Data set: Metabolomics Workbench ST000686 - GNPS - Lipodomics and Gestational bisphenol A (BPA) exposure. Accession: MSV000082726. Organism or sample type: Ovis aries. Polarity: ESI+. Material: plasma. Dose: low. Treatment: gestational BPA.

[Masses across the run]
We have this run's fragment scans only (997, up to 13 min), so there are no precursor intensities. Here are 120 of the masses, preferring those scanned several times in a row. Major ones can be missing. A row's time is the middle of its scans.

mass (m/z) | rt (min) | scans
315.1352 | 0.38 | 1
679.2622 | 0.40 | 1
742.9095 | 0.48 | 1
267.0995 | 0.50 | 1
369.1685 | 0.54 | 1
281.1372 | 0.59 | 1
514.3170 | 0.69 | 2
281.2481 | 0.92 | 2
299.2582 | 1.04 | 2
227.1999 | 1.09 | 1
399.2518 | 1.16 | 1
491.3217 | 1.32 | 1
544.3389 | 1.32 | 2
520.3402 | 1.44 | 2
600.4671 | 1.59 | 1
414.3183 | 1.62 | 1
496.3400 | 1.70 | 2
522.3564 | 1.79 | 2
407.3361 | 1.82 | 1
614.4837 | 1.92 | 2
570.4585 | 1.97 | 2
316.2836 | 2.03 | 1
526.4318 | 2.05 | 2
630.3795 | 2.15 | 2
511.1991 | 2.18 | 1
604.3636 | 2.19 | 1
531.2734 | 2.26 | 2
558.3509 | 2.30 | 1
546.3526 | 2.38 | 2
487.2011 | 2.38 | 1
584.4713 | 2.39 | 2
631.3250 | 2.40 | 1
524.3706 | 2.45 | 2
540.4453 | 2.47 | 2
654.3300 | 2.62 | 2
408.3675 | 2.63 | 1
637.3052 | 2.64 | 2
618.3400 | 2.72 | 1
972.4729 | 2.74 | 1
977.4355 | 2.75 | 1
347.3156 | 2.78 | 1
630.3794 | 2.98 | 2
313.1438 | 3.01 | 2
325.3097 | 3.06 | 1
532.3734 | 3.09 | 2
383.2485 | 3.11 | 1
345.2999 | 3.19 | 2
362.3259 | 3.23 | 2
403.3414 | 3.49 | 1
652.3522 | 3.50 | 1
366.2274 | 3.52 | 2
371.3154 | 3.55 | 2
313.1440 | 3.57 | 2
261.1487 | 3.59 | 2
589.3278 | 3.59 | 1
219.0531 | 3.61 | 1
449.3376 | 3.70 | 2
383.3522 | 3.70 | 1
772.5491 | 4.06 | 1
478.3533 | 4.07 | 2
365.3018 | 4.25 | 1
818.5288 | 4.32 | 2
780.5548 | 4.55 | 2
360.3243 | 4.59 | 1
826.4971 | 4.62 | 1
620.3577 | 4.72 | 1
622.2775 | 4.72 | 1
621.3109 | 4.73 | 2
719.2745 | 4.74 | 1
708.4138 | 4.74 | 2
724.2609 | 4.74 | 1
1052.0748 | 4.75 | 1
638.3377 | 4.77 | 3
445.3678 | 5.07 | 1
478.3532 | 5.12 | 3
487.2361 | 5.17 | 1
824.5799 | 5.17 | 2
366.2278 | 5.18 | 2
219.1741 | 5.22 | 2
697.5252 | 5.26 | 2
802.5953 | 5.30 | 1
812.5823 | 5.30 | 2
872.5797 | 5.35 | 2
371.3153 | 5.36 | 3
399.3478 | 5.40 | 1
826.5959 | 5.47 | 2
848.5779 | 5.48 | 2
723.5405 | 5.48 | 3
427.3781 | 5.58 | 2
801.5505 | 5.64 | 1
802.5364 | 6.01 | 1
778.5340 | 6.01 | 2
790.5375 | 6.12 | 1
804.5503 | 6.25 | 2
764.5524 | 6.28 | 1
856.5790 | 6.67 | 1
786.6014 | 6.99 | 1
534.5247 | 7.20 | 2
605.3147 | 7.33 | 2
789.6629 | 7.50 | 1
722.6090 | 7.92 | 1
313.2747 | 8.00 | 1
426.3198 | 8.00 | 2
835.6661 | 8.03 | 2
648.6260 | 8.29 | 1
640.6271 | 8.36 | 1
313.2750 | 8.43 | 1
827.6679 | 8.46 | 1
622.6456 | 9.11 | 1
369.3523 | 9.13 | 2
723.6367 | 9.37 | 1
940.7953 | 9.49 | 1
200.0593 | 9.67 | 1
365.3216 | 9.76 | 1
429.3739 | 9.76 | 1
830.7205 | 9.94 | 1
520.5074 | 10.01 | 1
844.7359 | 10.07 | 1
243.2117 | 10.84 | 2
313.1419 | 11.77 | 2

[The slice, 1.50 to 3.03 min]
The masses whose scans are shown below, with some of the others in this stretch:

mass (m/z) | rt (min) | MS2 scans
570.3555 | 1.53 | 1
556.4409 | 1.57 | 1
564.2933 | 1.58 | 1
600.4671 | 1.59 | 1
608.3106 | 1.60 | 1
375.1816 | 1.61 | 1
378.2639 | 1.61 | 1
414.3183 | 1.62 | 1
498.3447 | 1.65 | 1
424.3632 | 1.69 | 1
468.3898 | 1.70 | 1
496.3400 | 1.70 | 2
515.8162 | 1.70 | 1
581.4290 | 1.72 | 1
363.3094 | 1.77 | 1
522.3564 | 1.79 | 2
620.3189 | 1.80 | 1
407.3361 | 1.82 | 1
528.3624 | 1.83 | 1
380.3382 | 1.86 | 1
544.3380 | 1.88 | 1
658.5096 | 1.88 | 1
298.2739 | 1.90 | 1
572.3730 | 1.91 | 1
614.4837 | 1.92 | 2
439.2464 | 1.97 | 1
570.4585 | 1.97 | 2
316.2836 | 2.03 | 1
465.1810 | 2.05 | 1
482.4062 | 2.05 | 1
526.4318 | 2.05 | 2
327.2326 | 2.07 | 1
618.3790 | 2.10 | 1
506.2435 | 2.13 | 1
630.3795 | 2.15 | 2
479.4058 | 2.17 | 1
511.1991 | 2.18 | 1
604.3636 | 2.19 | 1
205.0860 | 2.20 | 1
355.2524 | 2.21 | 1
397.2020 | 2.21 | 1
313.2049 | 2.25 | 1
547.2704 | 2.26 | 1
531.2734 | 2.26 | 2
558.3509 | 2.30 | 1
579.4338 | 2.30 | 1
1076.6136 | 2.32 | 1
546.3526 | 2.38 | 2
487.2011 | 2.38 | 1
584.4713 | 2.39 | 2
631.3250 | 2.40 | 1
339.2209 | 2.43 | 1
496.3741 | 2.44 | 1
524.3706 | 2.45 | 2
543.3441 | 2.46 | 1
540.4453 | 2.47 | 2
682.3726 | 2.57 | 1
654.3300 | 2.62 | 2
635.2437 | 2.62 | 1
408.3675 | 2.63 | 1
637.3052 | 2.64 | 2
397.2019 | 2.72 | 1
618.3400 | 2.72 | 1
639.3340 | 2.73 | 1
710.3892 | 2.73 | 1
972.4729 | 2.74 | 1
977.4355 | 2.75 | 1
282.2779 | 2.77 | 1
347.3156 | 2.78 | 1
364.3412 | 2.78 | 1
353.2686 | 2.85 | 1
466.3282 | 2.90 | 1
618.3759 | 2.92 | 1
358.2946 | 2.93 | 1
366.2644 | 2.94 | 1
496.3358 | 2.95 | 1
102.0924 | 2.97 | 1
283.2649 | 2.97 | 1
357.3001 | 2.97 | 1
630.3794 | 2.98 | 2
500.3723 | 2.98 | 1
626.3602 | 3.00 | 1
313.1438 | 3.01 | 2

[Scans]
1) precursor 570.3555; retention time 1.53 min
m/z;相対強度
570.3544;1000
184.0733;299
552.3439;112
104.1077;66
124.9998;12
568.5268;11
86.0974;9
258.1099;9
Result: Fragments are those of a lysophosphatidylcholine. Mass fits LPC 22:5, C30H52NO7P, as [M+H]+.
Peaks: 104.1077 C5H14NO+; 124.9998 C2H6O4P+; 184.0733 C5H15NO4P+; 552.3439 C30H51NO6P+ (H2O lost); 570.3544 C30H53NO7P+ (precursor)

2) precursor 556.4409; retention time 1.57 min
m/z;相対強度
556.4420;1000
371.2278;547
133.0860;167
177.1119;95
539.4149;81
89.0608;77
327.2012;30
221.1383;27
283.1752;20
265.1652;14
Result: [M+NH4]+ of C28H58O9; probably Octaethylene glycol monododecyl ether, CCCCCCCCCCCCOCCOCCOCCOCCOCCOCCOCCOCCO or a near isomer. Class: Organooxygen compounds.
Peaks: 89.0608 C4H9O2+; 133.0860 C6H13O3+; 177.1119 C8H17O4+; 221.1383 C10H21O5+; 327.2012 C14H31O8+; 371.2278 C16H35O9+; 539.4149 C28H59O9+ (NH3 lost); 556.4420 C28H62NO9+ (precursor)

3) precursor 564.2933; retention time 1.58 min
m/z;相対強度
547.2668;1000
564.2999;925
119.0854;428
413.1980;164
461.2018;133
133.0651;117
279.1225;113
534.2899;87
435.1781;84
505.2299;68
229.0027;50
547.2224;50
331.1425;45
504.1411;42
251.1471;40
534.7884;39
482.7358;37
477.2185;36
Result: Best ion formula, uncertain: C33H42NO7+.
Peaks: 119.0854 C9H11+; 133.0651 C9H9O+; 279.1225 C15H19O5+; 435.1781 C26H27O6+; 547.2668 C33H39O7+ (NH3 lost); 564.2999 C33H42NO7+ (precursor)

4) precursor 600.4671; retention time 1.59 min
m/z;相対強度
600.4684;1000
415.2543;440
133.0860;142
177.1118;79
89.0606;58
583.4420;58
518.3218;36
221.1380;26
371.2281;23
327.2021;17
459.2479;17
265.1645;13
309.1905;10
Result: Tentatively Polidocanol, CCCCCCCCCCCCOCCOCCOCCOCCOCCOCCOCCOCCOCCO or a related isomer (C30H62O10, [M+NH4]+). Class: Organooxygen compounds.
Peaks: 89.0606 C4H9O2+; 133.0860 C6H13O3+; 177.1118 C8H17O4+; 221.1380 C10H21O5+; 371.2281 C16H35O9+; 415.2543 C18H39O10+; 583.4420 C30H63O10+ (NH3 lost); 600.4684 C30H66NO10+ (precursor)

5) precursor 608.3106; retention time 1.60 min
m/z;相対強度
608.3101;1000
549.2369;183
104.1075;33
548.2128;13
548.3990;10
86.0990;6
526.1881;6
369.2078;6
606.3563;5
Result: Appears at about the same time as scan 1, and the two masses fit one molecule, C30H52NO7P, as [M+H]+ there and [M+K]+ here. Probably LPC 22:5, C30H52NO7P, as [M+K]+. This ion alone may not settle the call.
Peaks: 104.1075 C5H14NO+; 549.2369 C27H43KO7P+ (C3H9N lost); 608.3101 C30H52KNO7P+ (precursor)

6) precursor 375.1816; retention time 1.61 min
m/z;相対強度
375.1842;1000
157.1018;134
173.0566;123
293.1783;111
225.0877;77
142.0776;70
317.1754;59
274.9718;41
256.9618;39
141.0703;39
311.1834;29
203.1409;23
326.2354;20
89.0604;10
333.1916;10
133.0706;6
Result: Low-mass fragments fit 157.1018 C12H13+, 141.0703 C11H9+, 89.0604 C4H9O2+. Formula: undetermined. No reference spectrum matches.

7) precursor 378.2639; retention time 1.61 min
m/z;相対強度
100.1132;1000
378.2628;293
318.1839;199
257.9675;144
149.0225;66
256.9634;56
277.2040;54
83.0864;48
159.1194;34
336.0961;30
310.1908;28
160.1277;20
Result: Likely formula C22H35NO4 ([M+H]+, ion C22H36NO4+).
Peaks: 83.0864 C6H11+; 100.1132 C6H14N+; 149.0225 C8H5O3+; 378.2628 C22H36NO4+ (precursor)

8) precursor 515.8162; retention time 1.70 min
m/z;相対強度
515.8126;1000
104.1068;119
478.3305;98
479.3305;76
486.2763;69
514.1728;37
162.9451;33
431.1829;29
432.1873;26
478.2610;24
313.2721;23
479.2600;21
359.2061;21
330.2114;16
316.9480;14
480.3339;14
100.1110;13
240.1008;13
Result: Low-mass fragments fit 104.1068 C5H14NO+, 100.1110 C6H14N+. Often a marker: 104.1068 (choline); isomers are possible. Formula: undetermined. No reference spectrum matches.

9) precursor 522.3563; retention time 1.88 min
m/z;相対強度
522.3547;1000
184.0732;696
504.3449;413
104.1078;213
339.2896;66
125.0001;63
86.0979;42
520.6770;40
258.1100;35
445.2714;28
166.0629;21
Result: lysophosphatidylcholine; LPC 18:1; C26H52NO7P; [M+H]+.
Peaks: 104.1078 C5H14NO+; 125.0001 C2H6O4P+; 184.0732 C5H15NO4P+; 258.1100 C8H21NO6P+; 339.2896 C21H39O3+; 445.2714 C23H42O6P+; 504.3449 C26H51NO6P+ (H2O lost); 522.3547 C26H53NO7P+ (precursor)

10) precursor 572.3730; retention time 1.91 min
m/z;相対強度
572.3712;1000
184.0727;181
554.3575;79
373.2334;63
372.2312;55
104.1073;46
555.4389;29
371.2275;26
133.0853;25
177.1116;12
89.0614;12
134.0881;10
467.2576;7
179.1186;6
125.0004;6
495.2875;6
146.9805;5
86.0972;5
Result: Likely formula C30H54NO7P ([M+H]+, ion C30H55NO7P+). Class: Glycerophospholipids.
Peaks: 104.1073 C5H14NO+; 184.0727 C5H15NO4P+; 372.2312 C19H35NO4P+; 373.2334 C16H38O7P+; 554.3575 C30H53NO6P+ (H2O lost); 572.3712 C30H55NO7P+ (precursor)

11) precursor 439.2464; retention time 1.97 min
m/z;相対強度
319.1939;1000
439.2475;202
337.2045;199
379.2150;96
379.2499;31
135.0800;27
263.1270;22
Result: Tentative formulas, best first: C19H39N2O7S+ 0.08. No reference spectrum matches.

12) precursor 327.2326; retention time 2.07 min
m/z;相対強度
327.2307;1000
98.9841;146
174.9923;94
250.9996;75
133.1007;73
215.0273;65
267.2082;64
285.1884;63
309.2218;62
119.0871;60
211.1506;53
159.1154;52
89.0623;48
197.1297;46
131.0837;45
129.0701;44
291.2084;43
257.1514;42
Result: Best ion formula, uncertain: C22H31O2+.

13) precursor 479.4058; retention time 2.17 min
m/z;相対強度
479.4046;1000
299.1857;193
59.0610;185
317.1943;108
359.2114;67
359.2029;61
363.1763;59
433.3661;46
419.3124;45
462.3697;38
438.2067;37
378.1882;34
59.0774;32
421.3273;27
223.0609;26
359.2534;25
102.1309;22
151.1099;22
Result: Composition C25H55N2O6+; not identified further. This ion alone may not settle the call.

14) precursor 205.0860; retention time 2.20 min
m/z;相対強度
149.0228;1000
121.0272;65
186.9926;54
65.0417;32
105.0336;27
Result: Likely formula C12H12O3 ([M+H]+, ion C12H13O3+).
Peaks: 121.0272 C7H5O2+ (C5H8O lost); 149.0228 C8H5O3+ (C4H8 lost)

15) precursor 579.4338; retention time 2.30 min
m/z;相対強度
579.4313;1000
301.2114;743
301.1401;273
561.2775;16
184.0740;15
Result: Tentative formulas, best first: C33H59N2O6+ 0.14. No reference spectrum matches.

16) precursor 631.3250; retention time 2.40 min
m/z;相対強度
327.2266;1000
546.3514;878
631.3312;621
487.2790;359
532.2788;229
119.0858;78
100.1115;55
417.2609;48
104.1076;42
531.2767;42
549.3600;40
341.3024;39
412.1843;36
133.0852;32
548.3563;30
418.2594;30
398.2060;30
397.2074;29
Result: Low-mass fragments fit 119.0858 C9H11+, 100.1115 C6H14N+. Formula: undetermined. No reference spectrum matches.

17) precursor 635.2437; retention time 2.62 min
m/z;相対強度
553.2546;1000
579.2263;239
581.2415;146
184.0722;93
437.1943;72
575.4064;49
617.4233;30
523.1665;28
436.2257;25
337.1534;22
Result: Tentative formulas, best first: C33H40NaO11+ 0.11. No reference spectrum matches.

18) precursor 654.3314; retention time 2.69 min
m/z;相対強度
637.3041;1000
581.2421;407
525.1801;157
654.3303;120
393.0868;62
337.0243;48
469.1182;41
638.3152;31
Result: Tentatively CC(C)(C)c1ccc(OP2(=O)OCC3(CO2)COP(=O)(Oc2ccc(C(C)(C)C)cc2C(C)(C)C)OC3)c(C(C)(C)C)c1 (C33H50O8P2, [M+NH4]+).
Peaks: 393.0868 C15H23O8P2+; 469.1182 C21H27O8P2+; 525.1801 C25H35O8P2+; 581.2421 C29H43O8P2+ (C4H11N lost); 637.3041 C33H51O8P2+ (NH3 lost); 654.3303 C33H54NO8P2+ (precursor)
Structure candidates for C33H50O8P2 [M+NH4]+, most likely first: CC(C)(C)c1ccc(OP2(=O)OCC3(CO2)COP(=O)(Oc2ccc(C(C)(C)C)cc2C(C)(C)C)OC3)c(C(C)(C)C)c1 63%; not listed 37%

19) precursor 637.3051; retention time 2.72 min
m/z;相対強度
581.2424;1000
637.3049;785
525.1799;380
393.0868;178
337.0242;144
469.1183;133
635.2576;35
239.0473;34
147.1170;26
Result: Appears at about the same time as scan 18, and the two masses fit one molecule, C33H50O8P2, as [M+NH4]+ there and [M+H]+ here. The ion is then C33H51O8P2+.
Peaks: 393.0868 C15H23O8P2+; 469.1183 C21H27O8P2+; 525.1799 C25H35O8P2+; 581.2424 C29H43O8P2+ (C4H8 lost); 637.3049 C33H51O8P2+ (precursor)

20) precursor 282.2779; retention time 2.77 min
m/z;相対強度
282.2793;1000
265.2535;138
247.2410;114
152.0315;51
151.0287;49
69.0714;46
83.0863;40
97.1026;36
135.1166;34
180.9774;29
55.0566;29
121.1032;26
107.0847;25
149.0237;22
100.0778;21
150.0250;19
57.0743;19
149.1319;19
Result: Probably FA 18:1 amide, C18H35NO, as [M+H]+.

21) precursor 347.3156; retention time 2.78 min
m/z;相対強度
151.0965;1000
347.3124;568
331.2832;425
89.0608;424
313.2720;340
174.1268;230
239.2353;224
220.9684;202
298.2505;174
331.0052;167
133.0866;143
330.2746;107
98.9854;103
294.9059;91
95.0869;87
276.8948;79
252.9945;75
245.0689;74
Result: Tentatively 2-[2-(2-tetradecoxyethoxy)ethoxy]ethanol, CCCCCCCCCCCCCCOCCOCCOCCO or a related isomer (C20H42O4, [M+H]+). Class: Organooxygen compounds.
Peaks: 151.0965 C6H15O4+; 313.2720 C19H37O3+; 331.2832 C19H39O4+ (CH4 lost); 347.3124 C20H43O4+ (precursor)
Structure candidates for C20H42O4 [M+H]+, most likely first: 2-[2-(2-tetradecoxyethoxy)ethoxy]ethanol, CCCCCCCCCCCCCCOCCOCCOCCO 40%; 1-[2-[2-(2-hexoxyethoxy)ethoxy]ethoxy]octane, CCCCCCCCOCCOCCOCCOCCCCCC 4%; 2-[2-(2-tetradecan-7-yloxyethoxy)ethoxy]ethanol, CCCCCCCC(CCCCCC)OCCOCCOCCO 4%; 2-[2-(2-tetradecan-2-yloxyethoxy)ethoxy]ethanol, CCCCCCCCCCCCC(C)OCCOCCOCCO 4%; 1-[2-[2-(2-butoxyethoxy)ethoxy]ethoxy]decane, CCCCCCCCCCOCCOCCOCCOCCCC 3%; not listed 45%

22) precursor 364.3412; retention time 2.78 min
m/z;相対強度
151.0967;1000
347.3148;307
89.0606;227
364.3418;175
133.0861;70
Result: Elutes with scan 21, and the two masses fit one molecule, C20H42O4, as [M+H]+ there and [M+NH4]+ here. [M+NH4]+ of C20H42O4; probably 2-[2-(2-tetradecoxyethoxy)ethoxy]ethanol, CCCCCCCCCCCCCCOCCOCCOCCO or a near isomer. Class: Organooxygen compounds.
Peaks: 151.0967 C6H15O4+; 347.3148 C20H43O4+ (NH3 lost); 364.3418 C20H46NO4+ (precursor)

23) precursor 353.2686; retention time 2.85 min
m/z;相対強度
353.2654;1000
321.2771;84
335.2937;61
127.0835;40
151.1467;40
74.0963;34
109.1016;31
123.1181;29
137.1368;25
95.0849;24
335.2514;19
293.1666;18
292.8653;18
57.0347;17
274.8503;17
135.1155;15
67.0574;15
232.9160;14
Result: Best ion formula, uncertain: C21H37O4+.

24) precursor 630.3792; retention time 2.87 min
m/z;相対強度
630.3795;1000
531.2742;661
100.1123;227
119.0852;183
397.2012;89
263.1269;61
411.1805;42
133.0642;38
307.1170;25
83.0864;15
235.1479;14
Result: Low-mass fragments fit 119.0852 C9H11+, 100.1123 C6H14N+. Tentative formulas, best first: C39H52NO6+ 0.14. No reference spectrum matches.

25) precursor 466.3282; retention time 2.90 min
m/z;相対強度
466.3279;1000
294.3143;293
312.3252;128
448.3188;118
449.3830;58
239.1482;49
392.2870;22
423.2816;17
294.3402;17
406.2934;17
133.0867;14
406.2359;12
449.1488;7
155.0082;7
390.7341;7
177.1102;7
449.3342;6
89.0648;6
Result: Probably LPE O-18:1, C23H48NO6P, as [M+H]+. A better scan would help confirm this.
Peaks: 294.3143 C20H40N+; 312.3252 C20H42NO+; 448.3188 C23H47NO5P+ (H2O lost); 466.3279 C23H49NO6P+ (precursor)

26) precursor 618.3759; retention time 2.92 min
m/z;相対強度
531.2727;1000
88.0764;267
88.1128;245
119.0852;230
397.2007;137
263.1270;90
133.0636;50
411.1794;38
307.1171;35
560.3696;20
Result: Low-mass fragments fit 119.0852 C9H11+, 88.1128 C5H14N+, 88.0764 C4H10NO+. Tentative formulas, best first: C31H57NO9P+ 0.16. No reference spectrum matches.

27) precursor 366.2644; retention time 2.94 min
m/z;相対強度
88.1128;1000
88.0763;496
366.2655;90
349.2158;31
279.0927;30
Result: Best ion formula, uncertain: C21H36NO4+.
Peaks: 88.0763 C4H10NO+; 88.1128 C5H14N+; 366.2655 C21H36NO4+ (precursor)

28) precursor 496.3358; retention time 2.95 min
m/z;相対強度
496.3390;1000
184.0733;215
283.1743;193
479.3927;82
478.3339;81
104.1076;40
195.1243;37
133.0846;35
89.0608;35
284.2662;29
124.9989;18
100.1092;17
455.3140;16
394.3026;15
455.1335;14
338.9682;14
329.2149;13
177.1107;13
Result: Composition C24H51NO7P+; not identified further. May be an in-source fragment.

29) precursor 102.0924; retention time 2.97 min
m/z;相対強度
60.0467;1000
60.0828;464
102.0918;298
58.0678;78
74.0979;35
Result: Neutral losses: C2H2O to 60.0828, C3H6 to 60.0467. Formula: undetermined. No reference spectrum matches.

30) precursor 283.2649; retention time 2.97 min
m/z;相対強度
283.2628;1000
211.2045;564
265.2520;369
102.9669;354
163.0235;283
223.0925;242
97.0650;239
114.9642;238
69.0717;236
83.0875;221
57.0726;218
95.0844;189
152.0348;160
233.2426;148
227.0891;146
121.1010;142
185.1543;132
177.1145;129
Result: Best ion formula, uncertain: C18H35O2+. A better scan would help confirm this.

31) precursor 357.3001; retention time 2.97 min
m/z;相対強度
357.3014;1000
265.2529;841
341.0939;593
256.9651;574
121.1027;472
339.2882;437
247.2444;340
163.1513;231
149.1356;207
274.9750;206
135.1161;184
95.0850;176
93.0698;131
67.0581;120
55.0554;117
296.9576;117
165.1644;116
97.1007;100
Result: Composition C21H41O4+; not identified further. A better scan would help confirm this.

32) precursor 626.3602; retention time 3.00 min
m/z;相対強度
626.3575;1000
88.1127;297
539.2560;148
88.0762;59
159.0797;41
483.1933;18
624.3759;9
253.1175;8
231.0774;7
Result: Low-mass fragments fit 88.1127 C5H14N+, 88.0762 C4H10NO+. Formula: undetermined. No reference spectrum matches.

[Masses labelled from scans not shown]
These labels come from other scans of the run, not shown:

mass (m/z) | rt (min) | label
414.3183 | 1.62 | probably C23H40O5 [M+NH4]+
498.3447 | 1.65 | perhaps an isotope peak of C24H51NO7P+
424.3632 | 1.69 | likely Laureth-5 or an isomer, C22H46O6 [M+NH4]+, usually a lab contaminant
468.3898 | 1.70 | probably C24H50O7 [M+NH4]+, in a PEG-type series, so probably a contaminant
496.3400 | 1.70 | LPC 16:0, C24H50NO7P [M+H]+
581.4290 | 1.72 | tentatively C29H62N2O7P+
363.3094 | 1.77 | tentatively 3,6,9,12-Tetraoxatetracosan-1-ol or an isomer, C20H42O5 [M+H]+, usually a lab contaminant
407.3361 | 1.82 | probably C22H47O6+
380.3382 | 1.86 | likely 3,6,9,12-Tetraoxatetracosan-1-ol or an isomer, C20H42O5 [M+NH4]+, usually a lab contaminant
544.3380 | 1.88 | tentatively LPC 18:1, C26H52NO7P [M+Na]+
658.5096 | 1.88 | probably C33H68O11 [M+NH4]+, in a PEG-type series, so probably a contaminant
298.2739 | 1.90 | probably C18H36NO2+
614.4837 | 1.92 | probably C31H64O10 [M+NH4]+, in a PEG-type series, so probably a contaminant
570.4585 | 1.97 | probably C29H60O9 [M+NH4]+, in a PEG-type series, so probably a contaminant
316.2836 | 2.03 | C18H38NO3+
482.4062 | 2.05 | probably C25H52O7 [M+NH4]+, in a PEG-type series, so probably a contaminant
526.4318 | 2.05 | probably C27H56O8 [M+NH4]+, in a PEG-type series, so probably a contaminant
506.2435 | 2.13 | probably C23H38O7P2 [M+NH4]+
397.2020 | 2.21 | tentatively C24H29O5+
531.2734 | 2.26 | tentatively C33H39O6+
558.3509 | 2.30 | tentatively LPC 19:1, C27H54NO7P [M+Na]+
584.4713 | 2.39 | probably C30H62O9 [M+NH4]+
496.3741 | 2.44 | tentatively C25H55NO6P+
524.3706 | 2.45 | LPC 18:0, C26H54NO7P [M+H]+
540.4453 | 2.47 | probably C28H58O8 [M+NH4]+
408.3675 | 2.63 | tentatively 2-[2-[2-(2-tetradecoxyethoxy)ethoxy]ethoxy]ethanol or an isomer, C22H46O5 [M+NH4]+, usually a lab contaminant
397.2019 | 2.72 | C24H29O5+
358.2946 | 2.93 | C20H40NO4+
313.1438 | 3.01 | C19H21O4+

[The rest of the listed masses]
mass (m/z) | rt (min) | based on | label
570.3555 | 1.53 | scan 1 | LPC 22:5, C30H52NO7P [M+H]+
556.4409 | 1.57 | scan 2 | likely Octaethylene glycol monododecyl ether or an isomer, C28H58O9 [M+NH4]+, usually a lab contaminant
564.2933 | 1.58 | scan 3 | tentatively C33H42NO7+
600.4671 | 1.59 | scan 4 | tentatively Polidocanol or an isomer, C30H62O10 [M+NH4]+, usually a lab contaminant
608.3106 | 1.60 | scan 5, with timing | probably [M+K]+ of the molecule that gives 570.3555 (LPC 22:5)
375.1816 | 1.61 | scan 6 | no label
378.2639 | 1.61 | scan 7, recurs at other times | probably C22H35NO4 [M+H]+ (perhaps background, or a peak's tail)
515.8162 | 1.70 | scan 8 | no label
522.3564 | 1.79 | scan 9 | LPC 18:1, C26H52NO7P [M+H]+
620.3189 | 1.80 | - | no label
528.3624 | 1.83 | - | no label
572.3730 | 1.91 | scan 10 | probably C30H54NO7P [M+H]+
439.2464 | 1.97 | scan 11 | no label
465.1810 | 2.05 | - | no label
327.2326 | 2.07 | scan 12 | tentatively C22H31O2+
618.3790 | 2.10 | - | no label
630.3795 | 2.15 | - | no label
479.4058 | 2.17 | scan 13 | probably C25H55N2O6+
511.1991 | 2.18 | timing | probably [M+Na]+ of the molecule that gives 506.2435 (C23H38O7P2)
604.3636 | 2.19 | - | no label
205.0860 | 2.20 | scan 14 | probably C12H12O3 [M+H]+
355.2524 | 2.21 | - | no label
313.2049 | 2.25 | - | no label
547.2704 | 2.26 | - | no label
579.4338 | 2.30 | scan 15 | no label
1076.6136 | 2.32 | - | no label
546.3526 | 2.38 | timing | probably [M+Na]+ of the molecule that gives 524.3706 (LPC 18:0)
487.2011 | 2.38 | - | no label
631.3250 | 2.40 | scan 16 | no label
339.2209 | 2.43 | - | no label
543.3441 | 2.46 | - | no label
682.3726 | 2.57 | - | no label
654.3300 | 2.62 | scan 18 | tentatively CC(C)(C)c1ccc(OP2(=O)OCC3(CO2)COP(=O)(Oc2ccc(C(C)(C)C)cc2C(C)(C)C)OC3)c(C(C)(C)C)c1, C33H50O8P2 [M+NH4]+, usually a lab contaminant
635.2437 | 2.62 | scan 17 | no label
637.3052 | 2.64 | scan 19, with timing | probably [M+H]+ of the molecule that gives 654.3300 (C33H50O8P2), usually a lab contaminant
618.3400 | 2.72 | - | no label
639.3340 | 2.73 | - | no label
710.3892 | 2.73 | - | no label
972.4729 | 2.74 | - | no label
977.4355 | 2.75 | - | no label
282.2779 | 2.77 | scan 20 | likely FA 18:1 amide, C18H35NO [M+H]+, usually a lab contaminant
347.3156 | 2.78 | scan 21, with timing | probably [M+H]+ of the molecule that gives 364.3412 (likely 2-[2-(2-tetradecoxyethoxy)ethoxy]ethanol or an isomer), usually a lab contaminant
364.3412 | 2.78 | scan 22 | likely 2-[2-(2-tetradecoxyethoxy)ethoxy]ethanol or an isomer, C20H42O4 [M+NH4]+, usually a lab contaminant
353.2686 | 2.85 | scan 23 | tentatively C21H37O4+
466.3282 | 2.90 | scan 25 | likely LPE O-18:1, C23H48NO6P [M+H]+
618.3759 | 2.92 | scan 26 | no label
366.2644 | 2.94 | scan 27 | tentatively C21H36NO4+
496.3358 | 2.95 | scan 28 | probably C24H51NO7P+
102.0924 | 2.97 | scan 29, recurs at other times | no label (perhaps background, or a peak's tail)
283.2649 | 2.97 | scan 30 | tentatively C18H35O2+
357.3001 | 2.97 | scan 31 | probably C21H41O4+
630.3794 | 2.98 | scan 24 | no label
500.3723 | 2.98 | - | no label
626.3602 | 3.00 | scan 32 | no label

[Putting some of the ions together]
- At 1.53 min, 2 masses probably come from one molecule, LPC 22:5 (C30H52NO7P): 570.3555 [M+H]+ and 608.3106 [M+K]+.
- At 2.13 min, 2 masses probably come from one molecule, C23H38O7P2: 506.2435 [M+NH4]+ and 511.1991 [M+Na]+.
- At 2.45 min, 2 masses probably come from one molecule, LPC 18:0 (C26H54NO7P): 524.3706 [M+H]+ and 546.3526 [M+Na]+.
- At 2.62 min, 2 masses probably come from one molecule, tentatively CC(C)(C)c1ccc(OP2(=O)OCC3(CO2)COP(=O)(Oc2ccc(C(C)(C)C)cc2C(C)(C)C)OC3)c(C(C)(C)C)c1 (C33H50O8P2), usually a lab contaminant: 654.3300 [M+NH4]+ and 637.3052 [M+H]+.
- At 2.78 min, 2 masses probably come from one molecule, likely 2-[2-(2-tetradecoxyethoxy)ethoxy]ethanol or an isomer (C20H42O4), usually a lab contaminant: 364.3412 [M+NH4]+ and 347.3156 [M+H]+.